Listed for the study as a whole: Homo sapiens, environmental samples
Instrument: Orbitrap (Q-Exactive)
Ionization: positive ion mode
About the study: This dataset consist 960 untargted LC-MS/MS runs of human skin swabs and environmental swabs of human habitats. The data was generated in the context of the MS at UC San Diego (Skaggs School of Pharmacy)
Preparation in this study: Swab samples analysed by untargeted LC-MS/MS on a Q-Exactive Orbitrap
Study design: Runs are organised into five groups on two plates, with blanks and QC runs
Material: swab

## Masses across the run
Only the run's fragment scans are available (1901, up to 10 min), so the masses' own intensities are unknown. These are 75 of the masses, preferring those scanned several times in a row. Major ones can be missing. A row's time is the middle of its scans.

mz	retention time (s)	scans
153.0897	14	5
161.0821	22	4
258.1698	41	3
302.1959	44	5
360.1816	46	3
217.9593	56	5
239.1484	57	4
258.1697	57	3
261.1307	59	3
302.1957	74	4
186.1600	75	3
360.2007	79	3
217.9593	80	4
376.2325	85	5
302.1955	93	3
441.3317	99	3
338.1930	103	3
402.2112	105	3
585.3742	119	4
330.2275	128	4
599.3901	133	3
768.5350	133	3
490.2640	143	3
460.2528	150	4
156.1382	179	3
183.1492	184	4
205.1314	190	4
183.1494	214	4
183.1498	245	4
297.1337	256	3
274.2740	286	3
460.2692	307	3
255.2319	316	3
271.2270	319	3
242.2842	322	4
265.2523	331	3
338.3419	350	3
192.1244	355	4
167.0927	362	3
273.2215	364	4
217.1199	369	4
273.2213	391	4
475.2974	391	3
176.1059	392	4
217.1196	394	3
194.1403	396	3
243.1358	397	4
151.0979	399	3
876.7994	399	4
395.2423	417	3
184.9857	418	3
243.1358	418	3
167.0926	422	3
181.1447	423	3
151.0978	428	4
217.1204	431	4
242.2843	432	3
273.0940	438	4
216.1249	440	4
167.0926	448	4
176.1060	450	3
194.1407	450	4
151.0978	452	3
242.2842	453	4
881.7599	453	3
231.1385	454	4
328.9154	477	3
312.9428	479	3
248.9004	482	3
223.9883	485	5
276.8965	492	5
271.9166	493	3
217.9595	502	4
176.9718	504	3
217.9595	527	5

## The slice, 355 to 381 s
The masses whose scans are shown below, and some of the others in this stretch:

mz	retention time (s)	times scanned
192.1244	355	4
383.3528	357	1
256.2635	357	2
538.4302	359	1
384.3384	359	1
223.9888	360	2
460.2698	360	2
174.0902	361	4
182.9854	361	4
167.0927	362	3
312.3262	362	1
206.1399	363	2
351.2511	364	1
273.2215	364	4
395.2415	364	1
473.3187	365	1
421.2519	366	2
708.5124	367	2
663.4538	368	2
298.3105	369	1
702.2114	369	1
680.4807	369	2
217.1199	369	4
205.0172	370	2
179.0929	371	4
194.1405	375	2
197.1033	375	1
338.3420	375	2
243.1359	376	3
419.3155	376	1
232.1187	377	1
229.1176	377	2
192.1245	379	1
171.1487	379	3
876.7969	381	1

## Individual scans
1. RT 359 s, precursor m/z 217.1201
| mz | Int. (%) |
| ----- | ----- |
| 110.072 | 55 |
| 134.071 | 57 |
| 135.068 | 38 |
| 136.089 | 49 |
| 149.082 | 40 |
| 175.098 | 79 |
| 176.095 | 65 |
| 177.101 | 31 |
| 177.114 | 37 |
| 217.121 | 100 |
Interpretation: Best ion formula, uncertain: C10H13N6+. This scan alone may not settle the call.
Fragment ions: 110.072: C5H8N3+; 134.071: C7H8N3+ loss of C3H5N3; 149.082: C7H9N4+ loss of C3H4N2; 175.098: C9H11N4+ loss of CH2N2; 217.121: C10H13N6+ precursor

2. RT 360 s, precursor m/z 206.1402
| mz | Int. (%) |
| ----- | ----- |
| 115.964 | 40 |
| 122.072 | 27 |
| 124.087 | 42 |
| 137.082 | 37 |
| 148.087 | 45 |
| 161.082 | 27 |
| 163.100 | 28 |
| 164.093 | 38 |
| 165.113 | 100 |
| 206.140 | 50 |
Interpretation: Best ion formula, uncertain: C10H16N5+.
Fragment ions: 122.072: C6H8N3+ loss of C4H8N2; 124.087: C6H10N3+ loss of C4H6N2; 137.082: C6H9N4+ loss of C4H7N; 148.087: C8H10N3+ loss of C2H6N2; 161.082: C8H9N4+ loss of C2H7N; 164.093: C7H10N5+ loss of C3H6; 165.113: C8H13N4+ loss of C2H3N; 206.140: C10H16N5+ precursor

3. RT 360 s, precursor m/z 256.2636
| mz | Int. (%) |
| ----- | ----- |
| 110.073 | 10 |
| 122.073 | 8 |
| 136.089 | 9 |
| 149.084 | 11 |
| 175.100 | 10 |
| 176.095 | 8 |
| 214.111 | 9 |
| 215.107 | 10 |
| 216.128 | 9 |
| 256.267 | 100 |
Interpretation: No formula scored well. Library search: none.

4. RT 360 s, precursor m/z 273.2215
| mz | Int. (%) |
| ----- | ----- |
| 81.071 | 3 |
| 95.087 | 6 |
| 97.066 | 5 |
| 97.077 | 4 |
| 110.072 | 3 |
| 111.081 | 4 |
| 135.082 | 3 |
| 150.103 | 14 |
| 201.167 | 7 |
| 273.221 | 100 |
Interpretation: Composition C19H29O+; not identified further. This scan alone may not settle the call.

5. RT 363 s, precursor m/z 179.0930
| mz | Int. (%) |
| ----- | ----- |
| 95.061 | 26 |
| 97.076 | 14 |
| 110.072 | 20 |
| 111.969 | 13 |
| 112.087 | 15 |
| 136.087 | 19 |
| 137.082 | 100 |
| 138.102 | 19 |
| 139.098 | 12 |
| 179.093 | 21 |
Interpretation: Ion C8H11N4O+, likely [M+H]+ of C8H10N4O; structure open.
Fragment ions: 95.061: C5H7N2+ loss of C3H4N2O; 97.076: C5H9N2+ loss of C3H2N2O; 110.072: C5H8N3+ loss of C3H3NO; 112.087: C5H10N3+ loss of C3HNO; 136.087: C7H10N3+ loss of HNCO; 137.082: C6H9N4+ loss of C2H2O; 179.093: C8H11N4O+ precursor

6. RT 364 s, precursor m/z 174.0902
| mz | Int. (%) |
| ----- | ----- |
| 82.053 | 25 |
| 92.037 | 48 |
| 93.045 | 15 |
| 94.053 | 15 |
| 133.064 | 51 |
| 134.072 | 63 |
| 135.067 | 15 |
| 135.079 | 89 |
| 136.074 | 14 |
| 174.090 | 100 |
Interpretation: By mass alone: 135.067 C6H7N4+, 134.072 C7H8N3+. No formula scored well. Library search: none.

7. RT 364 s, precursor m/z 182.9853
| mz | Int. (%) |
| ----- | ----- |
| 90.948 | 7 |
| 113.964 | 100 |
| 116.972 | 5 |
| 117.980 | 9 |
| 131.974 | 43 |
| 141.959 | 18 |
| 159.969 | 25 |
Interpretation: Reads as inorganic or metal-containing ion.

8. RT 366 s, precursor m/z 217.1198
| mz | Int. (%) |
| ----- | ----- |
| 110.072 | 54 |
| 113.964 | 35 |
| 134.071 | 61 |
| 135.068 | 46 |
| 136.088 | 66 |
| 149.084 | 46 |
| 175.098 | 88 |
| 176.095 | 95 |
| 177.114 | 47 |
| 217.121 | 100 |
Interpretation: Best ion formula, uncertain: C10H13N6+. This scan alone may not settle the call.

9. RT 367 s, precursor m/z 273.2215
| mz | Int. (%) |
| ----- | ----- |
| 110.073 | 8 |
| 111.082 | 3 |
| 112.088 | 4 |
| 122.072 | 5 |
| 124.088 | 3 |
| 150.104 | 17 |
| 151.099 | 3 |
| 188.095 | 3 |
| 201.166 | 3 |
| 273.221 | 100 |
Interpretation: Composition C19H29O+; not identified further. This scan alone may not settle the call.

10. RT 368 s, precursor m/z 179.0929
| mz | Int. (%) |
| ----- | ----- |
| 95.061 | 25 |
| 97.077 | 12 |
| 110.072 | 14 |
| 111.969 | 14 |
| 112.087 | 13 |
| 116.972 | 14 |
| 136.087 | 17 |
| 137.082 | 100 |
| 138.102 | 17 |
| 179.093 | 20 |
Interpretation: Ion C8H11N4O+, likely [M+H]+ of C8H10N4O; structure open.
Fragment ions: 95.061: C5H7N2+ loss of C3H4N2O; 97.077: C5H9N2+ loss of C3H2N2O; 110.072: C5H8N3+ loss of C3H3NO; 112.087: C5H10N3+ loss of C3HNO; 136.087: C7H10N3+ loss of HNCO; 137.082: C6H9N4+ loss of C2H2O; 179.093: C8H11N4O+ precursor

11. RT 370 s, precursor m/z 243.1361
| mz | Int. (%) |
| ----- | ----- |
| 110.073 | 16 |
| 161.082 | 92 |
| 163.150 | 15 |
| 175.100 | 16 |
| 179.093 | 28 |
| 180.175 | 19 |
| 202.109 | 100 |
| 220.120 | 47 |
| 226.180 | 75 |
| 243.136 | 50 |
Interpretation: Composition C12H15N6+; not identified further. This ion alone may not settle the call.

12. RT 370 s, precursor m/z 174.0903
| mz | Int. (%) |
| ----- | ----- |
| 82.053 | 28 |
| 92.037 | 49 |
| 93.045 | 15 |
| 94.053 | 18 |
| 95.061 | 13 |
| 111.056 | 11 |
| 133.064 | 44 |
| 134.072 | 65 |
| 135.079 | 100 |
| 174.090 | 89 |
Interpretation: By mass alone: 134.072 C7H8N3+. No formula scored well. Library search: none.

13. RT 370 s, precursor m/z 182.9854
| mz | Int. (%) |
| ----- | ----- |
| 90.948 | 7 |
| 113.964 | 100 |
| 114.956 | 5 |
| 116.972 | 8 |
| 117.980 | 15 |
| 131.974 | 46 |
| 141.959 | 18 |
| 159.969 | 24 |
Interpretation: Reads as inorganic or metal-containing ion.

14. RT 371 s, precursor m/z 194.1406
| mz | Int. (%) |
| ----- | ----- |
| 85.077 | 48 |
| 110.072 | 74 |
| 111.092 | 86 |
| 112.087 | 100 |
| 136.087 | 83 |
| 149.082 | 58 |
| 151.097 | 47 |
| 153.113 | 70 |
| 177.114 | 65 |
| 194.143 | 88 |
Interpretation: Mass differences fit C2H7N to 149.082. By mass alone: 149.082 C7H9N4+, 136.087 C7H10N3+, 112.087 C5H10N3+, 111.092 C6H11N2+, 110.072 C5H8N3+, 85.077 C4H9N2+. Often a marker: 110.072 (histidine immonium); isomers are possible. No formula scored well. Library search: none.

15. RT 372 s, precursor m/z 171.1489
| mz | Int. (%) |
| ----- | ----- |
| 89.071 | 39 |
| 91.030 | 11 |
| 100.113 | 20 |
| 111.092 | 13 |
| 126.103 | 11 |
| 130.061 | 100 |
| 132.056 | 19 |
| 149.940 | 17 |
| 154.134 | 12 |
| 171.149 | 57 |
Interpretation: Best ion formula, uncertain: C9H19N2O+.

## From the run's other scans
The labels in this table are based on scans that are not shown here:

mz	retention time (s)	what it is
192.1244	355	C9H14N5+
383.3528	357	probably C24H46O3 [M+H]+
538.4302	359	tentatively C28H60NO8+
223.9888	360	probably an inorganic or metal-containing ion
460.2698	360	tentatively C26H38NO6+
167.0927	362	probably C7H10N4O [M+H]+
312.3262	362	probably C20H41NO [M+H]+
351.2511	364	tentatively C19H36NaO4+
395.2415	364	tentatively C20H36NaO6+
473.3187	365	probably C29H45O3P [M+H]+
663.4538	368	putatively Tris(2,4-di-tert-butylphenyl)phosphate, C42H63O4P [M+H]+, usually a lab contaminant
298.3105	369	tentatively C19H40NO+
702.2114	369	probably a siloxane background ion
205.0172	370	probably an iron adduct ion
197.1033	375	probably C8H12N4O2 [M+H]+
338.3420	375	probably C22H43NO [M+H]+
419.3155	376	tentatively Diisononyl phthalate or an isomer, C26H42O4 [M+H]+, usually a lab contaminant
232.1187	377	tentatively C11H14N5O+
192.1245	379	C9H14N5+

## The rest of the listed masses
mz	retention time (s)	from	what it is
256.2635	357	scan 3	unknown
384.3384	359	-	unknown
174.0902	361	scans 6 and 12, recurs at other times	unknown (perhaps background, or a peak's tail)
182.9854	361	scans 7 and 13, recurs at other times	probably an inorganic or metal-containing ion (perhaps background, or a peak's tail)
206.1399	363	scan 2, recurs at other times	tentatively C10H16N5+ (perhaps background, or a peak's tail)
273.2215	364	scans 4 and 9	probably C19H29O+
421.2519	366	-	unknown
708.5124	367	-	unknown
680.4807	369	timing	probably [M+NH4]+ of the molecule that gives 663.4538 (putatively Tris(2,4-di-tert-butylphenyl)phosphate), usually a lab contaminant
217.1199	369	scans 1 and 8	tentatively C10H13N6+
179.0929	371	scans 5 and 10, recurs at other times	probably C8H10N4O [M+H]+ (perhaps background, or a peak's tail)
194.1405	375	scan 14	unknown
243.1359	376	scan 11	probably C12H15N6+
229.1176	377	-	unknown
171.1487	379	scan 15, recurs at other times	tentatively C9H19N2O+ (perhaps background, or a peak's tail)
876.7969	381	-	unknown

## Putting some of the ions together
- At 368 s, 2 masses probably come from one molecule, putatively Tris(2,4-di-tert-butylphenyl)phosphate (C42H63O4P), usually a lab contaminant: 663.4538 [M+H]+ and 680.4807 [M+NH4]+.